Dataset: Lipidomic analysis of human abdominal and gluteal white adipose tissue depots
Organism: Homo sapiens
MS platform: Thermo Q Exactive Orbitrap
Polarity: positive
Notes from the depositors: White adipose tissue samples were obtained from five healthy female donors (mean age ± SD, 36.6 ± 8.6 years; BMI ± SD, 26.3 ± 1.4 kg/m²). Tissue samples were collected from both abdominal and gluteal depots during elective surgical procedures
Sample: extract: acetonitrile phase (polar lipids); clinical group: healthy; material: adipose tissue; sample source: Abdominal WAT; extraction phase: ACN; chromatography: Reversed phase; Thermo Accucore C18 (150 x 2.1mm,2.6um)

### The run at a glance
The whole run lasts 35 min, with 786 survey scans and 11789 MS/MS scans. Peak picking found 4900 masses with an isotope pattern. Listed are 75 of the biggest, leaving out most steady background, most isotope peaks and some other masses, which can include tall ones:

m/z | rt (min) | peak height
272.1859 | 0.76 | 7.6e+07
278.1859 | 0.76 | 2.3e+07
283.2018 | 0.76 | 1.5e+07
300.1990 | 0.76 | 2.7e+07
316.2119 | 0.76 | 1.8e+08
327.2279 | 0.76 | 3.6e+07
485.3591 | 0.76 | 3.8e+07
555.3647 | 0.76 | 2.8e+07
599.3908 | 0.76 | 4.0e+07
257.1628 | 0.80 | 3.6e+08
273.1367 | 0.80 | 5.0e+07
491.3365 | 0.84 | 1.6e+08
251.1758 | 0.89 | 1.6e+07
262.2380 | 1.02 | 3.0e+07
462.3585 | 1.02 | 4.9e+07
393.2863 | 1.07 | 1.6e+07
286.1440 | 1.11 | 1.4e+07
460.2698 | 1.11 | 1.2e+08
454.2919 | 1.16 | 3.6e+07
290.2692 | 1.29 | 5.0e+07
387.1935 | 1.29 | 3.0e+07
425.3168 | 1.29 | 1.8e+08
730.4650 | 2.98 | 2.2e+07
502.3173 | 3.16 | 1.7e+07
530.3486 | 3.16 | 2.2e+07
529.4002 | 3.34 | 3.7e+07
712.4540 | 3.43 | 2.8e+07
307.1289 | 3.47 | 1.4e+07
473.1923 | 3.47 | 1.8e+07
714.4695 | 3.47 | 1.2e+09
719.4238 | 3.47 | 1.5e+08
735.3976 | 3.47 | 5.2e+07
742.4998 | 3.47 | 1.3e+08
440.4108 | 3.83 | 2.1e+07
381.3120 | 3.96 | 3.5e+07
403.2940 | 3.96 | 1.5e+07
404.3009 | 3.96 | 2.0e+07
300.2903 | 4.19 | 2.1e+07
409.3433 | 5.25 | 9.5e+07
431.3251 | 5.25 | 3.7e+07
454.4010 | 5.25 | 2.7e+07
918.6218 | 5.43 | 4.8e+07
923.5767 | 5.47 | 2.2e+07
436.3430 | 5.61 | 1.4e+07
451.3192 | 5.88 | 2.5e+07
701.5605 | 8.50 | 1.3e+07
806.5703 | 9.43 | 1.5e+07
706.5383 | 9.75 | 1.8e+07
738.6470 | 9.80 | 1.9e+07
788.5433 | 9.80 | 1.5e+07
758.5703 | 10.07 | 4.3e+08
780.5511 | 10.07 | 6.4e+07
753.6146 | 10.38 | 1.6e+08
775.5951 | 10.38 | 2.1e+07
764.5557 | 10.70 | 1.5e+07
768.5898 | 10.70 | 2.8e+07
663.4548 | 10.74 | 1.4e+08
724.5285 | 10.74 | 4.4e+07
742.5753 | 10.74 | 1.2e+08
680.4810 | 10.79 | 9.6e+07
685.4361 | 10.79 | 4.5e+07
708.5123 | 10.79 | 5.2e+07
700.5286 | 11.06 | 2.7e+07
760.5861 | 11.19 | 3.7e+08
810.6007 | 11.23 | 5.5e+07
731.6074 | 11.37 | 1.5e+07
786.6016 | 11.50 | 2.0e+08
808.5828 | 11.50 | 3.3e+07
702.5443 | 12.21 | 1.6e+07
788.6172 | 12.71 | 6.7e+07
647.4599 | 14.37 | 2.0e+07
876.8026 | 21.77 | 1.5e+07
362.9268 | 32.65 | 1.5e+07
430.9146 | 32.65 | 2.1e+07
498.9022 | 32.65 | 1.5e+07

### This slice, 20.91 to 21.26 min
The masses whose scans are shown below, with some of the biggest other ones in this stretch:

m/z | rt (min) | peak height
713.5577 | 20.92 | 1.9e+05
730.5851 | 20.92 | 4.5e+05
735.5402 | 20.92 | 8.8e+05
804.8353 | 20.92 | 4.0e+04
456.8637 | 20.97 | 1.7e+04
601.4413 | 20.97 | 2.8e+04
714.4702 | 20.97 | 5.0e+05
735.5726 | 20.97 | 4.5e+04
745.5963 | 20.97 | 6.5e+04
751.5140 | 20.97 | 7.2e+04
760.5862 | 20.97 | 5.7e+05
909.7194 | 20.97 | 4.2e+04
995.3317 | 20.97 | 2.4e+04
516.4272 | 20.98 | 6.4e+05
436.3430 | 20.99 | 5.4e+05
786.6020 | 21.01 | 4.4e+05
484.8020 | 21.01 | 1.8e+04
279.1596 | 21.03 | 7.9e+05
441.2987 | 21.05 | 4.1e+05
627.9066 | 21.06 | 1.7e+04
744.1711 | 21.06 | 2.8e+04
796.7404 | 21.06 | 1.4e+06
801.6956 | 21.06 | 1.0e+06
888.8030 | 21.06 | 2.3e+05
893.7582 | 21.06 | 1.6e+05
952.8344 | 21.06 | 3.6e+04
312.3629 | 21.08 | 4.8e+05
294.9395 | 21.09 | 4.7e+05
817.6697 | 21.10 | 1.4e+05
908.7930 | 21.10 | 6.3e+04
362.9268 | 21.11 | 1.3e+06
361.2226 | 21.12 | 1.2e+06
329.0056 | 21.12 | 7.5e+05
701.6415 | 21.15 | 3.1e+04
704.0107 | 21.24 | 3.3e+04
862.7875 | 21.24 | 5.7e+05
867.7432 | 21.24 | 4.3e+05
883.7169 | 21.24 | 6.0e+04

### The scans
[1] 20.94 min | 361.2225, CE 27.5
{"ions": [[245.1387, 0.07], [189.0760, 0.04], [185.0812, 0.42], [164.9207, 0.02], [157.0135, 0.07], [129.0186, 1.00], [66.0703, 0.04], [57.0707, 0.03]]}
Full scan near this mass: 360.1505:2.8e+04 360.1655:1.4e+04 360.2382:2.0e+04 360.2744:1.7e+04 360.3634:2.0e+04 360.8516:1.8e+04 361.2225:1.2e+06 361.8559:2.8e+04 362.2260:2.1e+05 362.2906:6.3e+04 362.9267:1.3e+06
Putatively Tributyl citrate (C18H32O7, [M+H]+): CCCCOC(=O)CC(O)(CC(=O)OCCCC)C(=O)OCCCC No standard was run, so an isomer is possible.
Annotated peaks: 57.0707 = C4H9+ from *CCCC | 129.0186 = C5H5O4+ | 157.0135 = C6H5O5+ | 185.0812 = C9H13O4+ (loss of C9H20O3)

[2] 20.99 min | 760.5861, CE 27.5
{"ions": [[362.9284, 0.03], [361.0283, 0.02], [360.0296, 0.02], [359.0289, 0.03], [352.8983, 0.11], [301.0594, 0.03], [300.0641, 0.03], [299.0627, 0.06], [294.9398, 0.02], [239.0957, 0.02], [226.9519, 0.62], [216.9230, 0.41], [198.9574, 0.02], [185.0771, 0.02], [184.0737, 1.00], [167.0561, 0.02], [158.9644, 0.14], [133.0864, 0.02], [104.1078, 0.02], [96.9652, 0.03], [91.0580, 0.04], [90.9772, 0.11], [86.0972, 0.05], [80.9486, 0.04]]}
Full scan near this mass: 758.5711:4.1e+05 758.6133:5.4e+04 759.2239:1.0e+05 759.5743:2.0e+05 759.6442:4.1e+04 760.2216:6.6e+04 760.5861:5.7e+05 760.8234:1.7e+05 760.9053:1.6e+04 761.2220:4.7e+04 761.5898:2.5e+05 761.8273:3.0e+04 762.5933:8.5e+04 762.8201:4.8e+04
Lipid: PC 34:1 (C42H82NO8P, [M+H]+). Sum composition; the individual chains are not resolved.
Annotated peaks: 86.0972 = C5H12N+ | 184.0737 = C5H15NO4P+

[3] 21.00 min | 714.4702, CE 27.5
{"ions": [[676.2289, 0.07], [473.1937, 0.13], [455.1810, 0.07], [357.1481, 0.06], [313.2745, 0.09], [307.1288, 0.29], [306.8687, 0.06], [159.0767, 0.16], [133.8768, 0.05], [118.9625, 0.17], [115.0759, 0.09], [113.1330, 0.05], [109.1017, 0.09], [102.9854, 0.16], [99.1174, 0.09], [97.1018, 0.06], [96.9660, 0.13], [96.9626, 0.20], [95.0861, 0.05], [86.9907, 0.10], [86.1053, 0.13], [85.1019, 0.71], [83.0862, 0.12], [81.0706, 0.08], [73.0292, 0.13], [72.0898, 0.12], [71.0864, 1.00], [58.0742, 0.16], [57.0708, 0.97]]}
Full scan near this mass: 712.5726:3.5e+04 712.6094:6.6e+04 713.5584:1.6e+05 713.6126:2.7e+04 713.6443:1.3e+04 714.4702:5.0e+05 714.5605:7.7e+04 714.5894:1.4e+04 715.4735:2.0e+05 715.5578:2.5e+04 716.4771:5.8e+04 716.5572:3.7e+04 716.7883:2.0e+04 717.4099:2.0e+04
[M+NH4]+ of C40H60N2O8; best candidate, uncertain: Antioxidant 697, CC(C)(C)c1cc(CCC(=O)OCCNC(=O)C(=O)NCCOC(=O)CCc2cc(C(C)(C)C)c(O)c(C(C)(C)C)c2)cc(C(C)(C)C)c1O. The call may need more than this one scan.
Annotated peaks: 57.0708 = C4H9+ | 71.0864 = C5H11+ | 73.0292 = C3H5O2+ | 81.0706 = C6H9+ | 83.0862 = C6H11+ | 85.1019 = C6H13+ | 95.0861 = C7H11+ | 97.1018 = C7H13+ | 99.1174 = C7H15+ | 109.1017 = C8H13+ | 113.1330 = C8H17+ | 115.0759 = C6H11O2+ | 159.0767 = C6H11N2O3+ | 313.2745 = C19H37O3+ | 473.1937 = C24H29N2O8+
Structure candidates for C40H60N2O8 [M+NH4]+, most likely first: Antioxidant 697, CC(C)(C)c1cc(CCC(=O)OCCNC(=O)C(=O)NCCOC(=O)CCc2cc(C(C)(C)C)c(O)c(C(C)(C)C)c2)cc(C(C)(C)C)c1O: 0.55 | other: 0.45

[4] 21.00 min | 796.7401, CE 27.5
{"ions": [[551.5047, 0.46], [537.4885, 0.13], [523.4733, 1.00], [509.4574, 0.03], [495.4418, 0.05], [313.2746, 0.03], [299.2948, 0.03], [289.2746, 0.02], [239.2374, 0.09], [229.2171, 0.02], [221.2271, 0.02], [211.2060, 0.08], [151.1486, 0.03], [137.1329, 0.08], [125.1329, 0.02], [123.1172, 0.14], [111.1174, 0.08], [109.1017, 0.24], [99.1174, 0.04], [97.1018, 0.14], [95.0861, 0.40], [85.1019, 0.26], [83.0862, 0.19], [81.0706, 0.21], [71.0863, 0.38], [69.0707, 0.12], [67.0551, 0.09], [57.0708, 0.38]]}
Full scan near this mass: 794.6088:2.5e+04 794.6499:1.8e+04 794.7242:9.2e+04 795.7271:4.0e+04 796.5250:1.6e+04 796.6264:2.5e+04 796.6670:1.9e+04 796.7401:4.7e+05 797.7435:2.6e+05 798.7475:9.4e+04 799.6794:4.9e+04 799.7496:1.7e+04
[M+NH4]+ of TG 46:0, C49H94O6 (rule-based lipid annotation).
Annotated peaks: 57.0708 = C4H9+ | 67.0551 = C5H7+ | 69.0707 = C5H9+ | 71.0863 = C5H11+ | 81.0706 = C6H9+ | 83.0862 = C6H11+ | 85.1019 = C6H13+ | 95.0861 = C7H11+ | 97.1018 = C7H13+ | 99.1174 = C7H15+ | 109.1017 = C8H13+ | 111.1174 = C8H15+ | 123.1172 = C9H15+ | 137.1329 = C10H17+ | 211.2060 = C14H27O+ | 239.2374 = C16H31O+ | 495.4418 = C31H59O4+ | 523.4733 = C33H63O4+ | 537.4885 = C34H65O4+ | 551.5047 = C35H67O4+

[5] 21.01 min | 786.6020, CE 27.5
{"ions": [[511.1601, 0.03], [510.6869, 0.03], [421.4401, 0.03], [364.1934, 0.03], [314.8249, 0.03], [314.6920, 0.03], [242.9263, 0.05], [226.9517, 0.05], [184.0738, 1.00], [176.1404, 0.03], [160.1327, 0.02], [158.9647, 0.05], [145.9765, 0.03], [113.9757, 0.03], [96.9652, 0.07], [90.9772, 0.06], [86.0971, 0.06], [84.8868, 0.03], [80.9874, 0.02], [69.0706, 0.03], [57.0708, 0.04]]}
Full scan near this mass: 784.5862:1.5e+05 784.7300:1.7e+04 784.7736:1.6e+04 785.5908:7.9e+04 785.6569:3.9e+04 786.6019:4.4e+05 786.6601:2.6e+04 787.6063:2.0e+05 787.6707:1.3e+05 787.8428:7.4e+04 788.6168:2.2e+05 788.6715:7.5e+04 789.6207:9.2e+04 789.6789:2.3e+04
Level 3: PC 36:2 | C44H84NO8P | [M+H]+.
Annotated peaks: 86.0971 = C5H12N+ | 184.0738 = C5H15NO4P+

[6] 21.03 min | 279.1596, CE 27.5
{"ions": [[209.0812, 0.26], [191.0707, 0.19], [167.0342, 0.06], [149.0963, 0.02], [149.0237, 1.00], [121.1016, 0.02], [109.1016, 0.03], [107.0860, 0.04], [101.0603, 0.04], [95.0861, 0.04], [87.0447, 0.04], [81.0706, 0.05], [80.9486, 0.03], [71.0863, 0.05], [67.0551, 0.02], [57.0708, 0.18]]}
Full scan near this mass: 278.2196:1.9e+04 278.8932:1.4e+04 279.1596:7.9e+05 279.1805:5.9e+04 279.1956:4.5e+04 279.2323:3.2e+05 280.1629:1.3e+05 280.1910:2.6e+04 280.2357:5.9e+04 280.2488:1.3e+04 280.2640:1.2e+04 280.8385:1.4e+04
Ion C16H23O4+, likely [M+H]+ of C16H22O4; structure open.
Annotated peaks: 57.0708 = C4H9+ | 71.0863 = C5H11+ | 81.0706 = C6H9+ (loss of C10H14O4) | 95.0861 = C7H11+ (loss of C9H12O4) | 101.0603 = C5H9O2+ (loss of C11H14O2) | 149.0237 = C8H5O3+ (loss of C8H18O) | 167.0342 = C8H7O4+ (loss of C8H16) | 191.0707 = C11H11O3+ (loss of C5H12O) | 209.0812 = C11H13O4+ (loss of C5H10)
Structure candidates for C16H22O4 [M+H]+, most likely first: 2-O-pentan-2-yl 1-O-propyl benzene-1,2-dicarboxylate, CCCOC(=O)c1ccccc1C(=O)OC(C)CCC: 0.06 | Dibutyl phthalate, CCCCOC(=O)c1ccccc1C(=O)OCCCC: 0.04 | Diisobutyl phthalate, CC(C)COC(=O)c1ccccc1C(=O)OCC(C)C: 0.03 | other: 0.87

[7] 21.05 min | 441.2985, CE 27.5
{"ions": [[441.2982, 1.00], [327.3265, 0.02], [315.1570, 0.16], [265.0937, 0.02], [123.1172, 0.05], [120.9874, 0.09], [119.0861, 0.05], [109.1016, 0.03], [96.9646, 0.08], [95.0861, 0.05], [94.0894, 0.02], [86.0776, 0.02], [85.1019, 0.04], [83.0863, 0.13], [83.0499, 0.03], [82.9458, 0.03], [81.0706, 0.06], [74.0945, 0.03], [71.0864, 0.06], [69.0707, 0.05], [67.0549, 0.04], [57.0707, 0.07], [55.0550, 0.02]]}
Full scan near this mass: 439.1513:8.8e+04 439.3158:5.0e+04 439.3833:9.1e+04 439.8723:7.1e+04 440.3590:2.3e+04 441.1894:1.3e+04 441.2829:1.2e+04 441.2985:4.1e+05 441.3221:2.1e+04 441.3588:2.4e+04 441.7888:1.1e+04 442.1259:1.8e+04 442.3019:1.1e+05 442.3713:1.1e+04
Best ion formula, uncertain: C26H42NaO4+.
Annotated peaks: 55.0550 = C4H7+ | 57.0707 = C4H9+ | 67.0549 = C5H7+ | 69.0707 = C5H9+ | 71.0864 = C5H11+ | 81.0706 = C6H9+ | 83.0499 = C5H7O+ | 83.0863 = C6H11+ | 85.1019 = C6H13+ | 95.0861 = C7H11+ | 109.1016 = C8H13+ | 119.0861 = C9H11+ | 123.1172 = C9H15+ | 441.2982 = C26H42NaO4+ (precursor)

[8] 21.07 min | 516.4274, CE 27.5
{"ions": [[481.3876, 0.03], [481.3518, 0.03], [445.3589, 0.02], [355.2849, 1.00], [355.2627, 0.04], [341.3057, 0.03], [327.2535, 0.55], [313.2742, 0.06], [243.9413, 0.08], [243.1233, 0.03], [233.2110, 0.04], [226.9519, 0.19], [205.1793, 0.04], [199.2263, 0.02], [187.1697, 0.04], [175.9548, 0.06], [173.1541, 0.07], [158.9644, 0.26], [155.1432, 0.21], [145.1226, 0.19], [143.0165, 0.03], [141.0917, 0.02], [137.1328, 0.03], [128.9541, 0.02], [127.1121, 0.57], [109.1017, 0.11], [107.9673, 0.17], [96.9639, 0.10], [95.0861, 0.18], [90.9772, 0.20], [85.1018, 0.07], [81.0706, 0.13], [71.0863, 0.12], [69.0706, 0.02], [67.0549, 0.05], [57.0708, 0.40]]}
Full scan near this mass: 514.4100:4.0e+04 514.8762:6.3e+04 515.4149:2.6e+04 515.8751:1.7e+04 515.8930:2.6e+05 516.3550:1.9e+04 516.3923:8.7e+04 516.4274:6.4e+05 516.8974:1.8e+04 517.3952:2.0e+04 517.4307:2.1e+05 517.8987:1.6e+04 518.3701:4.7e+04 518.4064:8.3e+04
Ion C29H58NO6+, likely [M+NH4]+ of C29H54O6; structure open. Class: Glycerolipids.
Annotated peaks: 57.0708 = C4H9+ | 67.0549 = C5H7+ | 71.0863 = C5H11+ | 81.0706 = C6H9+ | 85.1018 = C6H13+ | 95.0861 = C7H11+ | 109.1017 = C8H13+ | 127.1121 = C8H15O+ | 145.1226 = C8H17O2+ | 155.1432 = C10H19O+ | 173.1541 = C10H21O2+ | 313.2742 = C19H37O3+ | 327.2535 = C19H35O4+ (loss of C10H23NO2) | 355.2849 = C21H39O4+ (loss of C8H19NO2)

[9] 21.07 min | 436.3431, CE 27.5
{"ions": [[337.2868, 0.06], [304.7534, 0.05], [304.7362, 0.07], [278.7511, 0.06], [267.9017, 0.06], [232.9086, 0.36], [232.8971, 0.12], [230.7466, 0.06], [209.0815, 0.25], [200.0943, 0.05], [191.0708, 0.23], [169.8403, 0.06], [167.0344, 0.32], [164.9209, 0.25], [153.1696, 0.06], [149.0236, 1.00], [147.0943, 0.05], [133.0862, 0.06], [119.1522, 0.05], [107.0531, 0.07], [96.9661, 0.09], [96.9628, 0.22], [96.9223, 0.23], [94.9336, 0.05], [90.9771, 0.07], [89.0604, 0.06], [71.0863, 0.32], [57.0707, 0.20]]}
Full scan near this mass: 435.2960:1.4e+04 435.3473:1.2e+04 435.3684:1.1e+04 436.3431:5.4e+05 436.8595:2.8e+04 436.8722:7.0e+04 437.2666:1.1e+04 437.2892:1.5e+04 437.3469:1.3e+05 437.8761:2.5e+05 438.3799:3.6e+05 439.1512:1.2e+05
[M+NH4]+ of C26H42O4; a weak lead is Diisononyl phthalate, CC(C)CCCCCCOC(=O)c1ccccc1C(=O)OCCCCCCC(C)C or something close to it. Class: Benzene and substituted derivatives.
Annotated peaks: 57.0707 = C4H9+ | 71.0863 = C5H11+ | 149.0236 = C8H5O3+ | 167.0344 = C8H7O4+ | 191.0708 = C11H11O3+ | 209.0815 = C11H13O4+
Structure candidates for C26H42O4 [M+NH4]+, most likely first: Diisononyl phthalate, CC(C)CCCCCCOC(=O)c1ccccc1C(=O)OCCCCCCC(C)C: 0.26 | 3-O-pentadecyl 1-O-propyl benzene-1,3-dicarboxylate, CCCCCCCCCCCCCCCOC(=O)c1cccc(C(=O)OCCC)c1: 0.03 | Dinonyl phthalate, CCCCCCCCCOC(=O)c1ccccc1C(=O)OCCCCCCCCC: 0.03 | Octyl decyl phthalate, CCCCCCCCCCOC(=O)c1ccccc1C(=O)OCCCCCCCC: 0.03 | other: 0.65

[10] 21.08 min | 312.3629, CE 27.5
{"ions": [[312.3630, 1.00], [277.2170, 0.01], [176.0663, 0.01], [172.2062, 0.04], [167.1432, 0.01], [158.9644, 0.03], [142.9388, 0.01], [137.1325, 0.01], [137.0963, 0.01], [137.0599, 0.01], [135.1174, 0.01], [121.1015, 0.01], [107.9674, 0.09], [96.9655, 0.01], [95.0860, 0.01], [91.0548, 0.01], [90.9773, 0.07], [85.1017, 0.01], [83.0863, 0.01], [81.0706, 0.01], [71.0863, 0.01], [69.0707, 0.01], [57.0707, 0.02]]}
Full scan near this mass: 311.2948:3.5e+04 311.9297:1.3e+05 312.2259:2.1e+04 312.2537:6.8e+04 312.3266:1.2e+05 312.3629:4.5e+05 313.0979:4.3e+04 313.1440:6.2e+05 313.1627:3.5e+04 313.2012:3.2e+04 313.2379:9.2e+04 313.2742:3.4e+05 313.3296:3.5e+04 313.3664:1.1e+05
Low-mass fragments fit 172.2062 C11H26N+, 95.0860 C7H11+, 91.0548 C7H7+, 85.1017 C6H13+, 83.0863 C6H11+, 81.0706 C6H9+, 71.0863 C5H11+, 69.0707 C5H9+. No confident formula. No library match.

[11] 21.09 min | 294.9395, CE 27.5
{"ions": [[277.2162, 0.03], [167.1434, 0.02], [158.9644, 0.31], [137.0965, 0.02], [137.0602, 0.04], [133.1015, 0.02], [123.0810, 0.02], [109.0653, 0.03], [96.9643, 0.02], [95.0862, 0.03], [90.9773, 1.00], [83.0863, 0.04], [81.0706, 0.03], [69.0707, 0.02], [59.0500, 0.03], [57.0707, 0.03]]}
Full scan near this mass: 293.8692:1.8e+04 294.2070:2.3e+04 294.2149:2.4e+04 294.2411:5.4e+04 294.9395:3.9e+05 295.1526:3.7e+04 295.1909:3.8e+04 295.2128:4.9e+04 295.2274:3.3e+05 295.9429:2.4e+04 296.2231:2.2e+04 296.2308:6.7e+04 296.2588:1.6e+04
Likely salt cluster ion. The spectrum may be mixed.

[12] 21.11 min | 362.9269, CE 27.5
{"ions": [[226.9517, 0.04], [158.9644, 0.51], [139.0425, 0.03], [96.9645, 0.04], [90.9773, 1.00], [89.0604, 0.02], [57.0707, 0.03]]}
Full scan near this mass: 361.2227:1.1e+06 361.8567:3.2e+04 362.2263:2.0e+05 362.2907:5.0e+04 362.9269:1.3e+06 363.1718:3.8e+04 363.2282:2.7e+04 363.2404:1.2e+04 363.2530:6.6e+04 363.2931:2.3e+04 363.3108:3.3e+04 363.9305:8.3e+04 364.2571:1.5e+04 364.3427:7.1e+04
Likely salt cluster ion.

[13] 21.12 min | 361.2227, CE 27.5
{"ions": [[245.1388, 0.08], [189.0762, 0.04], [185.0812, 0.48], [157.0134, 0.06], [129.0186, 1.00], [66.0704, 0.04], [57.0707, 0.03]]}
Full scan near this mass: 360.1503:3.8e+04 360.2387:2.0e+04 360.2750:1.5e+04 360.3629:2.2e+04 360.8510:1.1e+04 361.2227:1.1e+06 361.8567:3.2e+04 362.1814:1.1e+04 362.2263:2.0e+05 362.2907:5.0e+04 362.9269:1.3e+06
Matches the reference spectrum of Tributyl citrate. Formula C18H32O7, ion [M+H]+, structure CCCCOC(=O)CC(O)(CC(=O)OCCCC)C(=O)OCCCC.
Annotated peaks: 57.0707 = C4H9+ from *CCCC | 129.0186 = C5H5O4+ | 157.0134 = C6H5O5+ | 185.0812 = C9H13O4+ (loss of C9H20O3)

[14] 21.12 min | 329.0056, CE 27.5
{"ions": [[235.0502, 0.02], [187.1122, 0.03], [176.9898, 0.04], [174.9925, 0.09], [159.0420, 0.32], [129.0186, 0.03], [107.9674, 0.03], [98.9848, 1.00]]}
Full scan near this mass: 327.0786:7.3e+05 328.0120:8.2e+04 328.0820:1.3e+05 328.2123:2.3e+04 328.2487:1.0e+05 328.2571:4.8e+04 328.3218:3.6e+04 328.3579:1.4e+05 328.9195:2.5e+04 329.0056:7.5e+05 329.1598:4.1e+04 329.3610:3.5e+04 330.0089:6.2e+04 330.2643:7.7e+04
Best ion formula, uncertain: C9H19Cl3O4P+. The selected precursor is its M+2 isotope peak.

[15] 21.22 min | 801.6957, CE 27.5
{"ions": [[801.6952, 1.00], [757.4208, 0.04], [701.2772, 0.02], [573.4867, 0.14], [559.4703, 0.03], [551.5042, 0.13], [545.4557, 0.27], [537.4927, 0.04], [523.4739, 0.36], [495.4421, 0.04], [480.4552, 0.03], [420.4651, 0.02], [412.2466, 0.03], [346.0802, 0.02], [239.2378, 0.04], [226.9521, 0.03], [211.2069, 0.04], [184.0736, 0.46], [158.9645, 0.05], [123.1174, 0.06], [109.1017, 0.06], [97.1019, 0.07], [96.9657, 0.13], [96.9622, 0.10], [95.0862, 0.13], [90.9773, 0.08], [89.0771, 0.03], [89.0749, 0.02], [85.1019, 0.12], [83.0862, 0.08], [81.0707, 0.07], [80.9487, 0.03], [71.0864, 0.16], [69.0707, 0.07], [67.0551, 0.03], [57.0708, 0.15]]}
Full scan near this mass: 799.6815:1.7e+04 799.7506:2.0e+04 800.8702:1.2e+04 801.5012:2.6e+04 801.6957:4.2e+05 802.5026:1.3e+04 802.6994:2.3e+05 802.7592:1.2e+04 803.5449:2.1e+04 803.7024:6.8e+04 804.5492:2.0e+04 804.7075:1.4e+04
This mass peaks at the same time as that of scan 4, and together they fit one molecule, C49H94O6, as [M+NH4]+ there and [M+Na]+ here. Without that clue: Low-mass fragments fit 123.1174 C9H15+, 109.1017 C8H13+, 97.1019 C7H13+, 95.0862 C7H11+, 85.1019 C6H13+, 83.0862 C6H11+, 81.0707 C6H9+. No confident formula. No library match.

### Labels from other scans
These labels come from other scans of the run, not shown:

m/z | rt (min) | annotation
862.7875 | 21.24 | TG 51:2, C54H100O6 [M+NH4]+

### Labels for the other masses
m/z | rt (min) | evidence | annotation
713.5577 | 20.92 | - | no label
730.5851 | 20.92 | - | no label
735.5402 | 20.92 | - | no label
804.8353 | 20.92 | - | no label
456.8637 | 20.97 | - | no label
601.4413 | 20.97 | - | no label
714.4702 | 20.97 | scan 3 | tentatively Antioxidant 697, C40H60N2O8 [M+NH4]+, usually a lab contaminant
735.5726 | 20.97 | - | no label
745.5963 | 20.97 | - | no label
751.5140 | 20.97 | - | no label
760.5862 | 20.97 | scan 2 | PC 34:1, C42H82NO8P [M+H]+
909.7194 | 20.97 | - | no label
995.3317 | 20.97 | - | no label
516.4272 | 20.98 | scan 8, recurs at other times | probably C29H54O6 [M+NH4]+ (perhaps background, or a peak's tail)
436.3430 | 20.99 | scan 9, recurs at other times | tentatively Diisononyl phthalate or an isomer, C26H42O4 [M+NH4]+, usually a lab contaminant (perhaps background, or a peak's tail)
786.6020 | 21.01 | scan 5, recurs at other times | PC 36:2, C44H84NO8P [M+H]+ (perhaps background, or a peak's tail)
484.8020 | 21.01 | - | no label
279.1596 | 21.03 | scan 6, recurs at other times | probably C16H22O4 [M+H]+ (perhaps background, or a peak's tail)
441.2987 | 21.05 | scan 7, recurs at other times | tentatively C26H42NaO4+ (perhaps background, or a peak's tail)
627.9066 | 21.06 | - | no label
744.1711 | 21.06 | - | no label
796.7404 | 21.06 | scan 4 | TG 46:0, C49H94O6 [M+NH4]+
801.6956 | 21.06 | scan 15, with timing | probably [M+Na]+ of the molecule that gives 796.7404 (TG 46:0)
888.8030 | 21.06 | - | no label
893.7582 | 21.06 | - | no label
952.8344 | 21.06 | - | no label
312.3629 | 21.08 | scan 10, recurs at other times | no label (perhaps background, or a peak's tail)
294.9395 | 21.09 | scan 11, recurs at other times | probably a salt cluster ion (perhaps background, or a peak's tail)
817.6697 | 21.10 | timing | probably [M+K]+ of the molecule that gives 796.7404 (TG 46:0)
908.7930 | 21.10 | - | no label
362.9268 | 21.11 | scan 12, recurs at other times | probably a salt cluster ion (perhaps background, or a peak's tail)
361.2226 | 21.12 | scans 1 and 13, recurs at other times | putatively Tributyl citrate, C18H32O7 [M+H]+, usually a lab contaminant (perhaps background, or a peak's tail)
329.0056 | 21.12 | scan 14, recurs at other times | perhaps an isotope peak of C9H19Cl3O4P+ (perhaps background, or a peak's tail)
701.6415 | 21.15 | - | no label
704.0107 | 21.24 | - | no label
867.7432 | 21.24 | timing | probably [M+Na]+ of the molecule that gives 862.7875 (TG 51:2)
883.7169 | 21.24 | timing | probably [M+K]+ of the molecule that gives 862.7875 (TG 51:2)

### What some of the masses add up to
- At 21.06 min, 3 masses probably come from one molecule, TG 46:0 (C49H94O6): 796.7404 [M+NH4]+, 801.6956 [M+Na]+ and 817.6697 [M+K]+.
- At 21.24 min, 3 masses probably come from one molecule, TG 51:2 (C54H100O6): 862.7875 [M+NH4]+, 867.7432 [M+Na]+ and 883.7169 [M+K]+.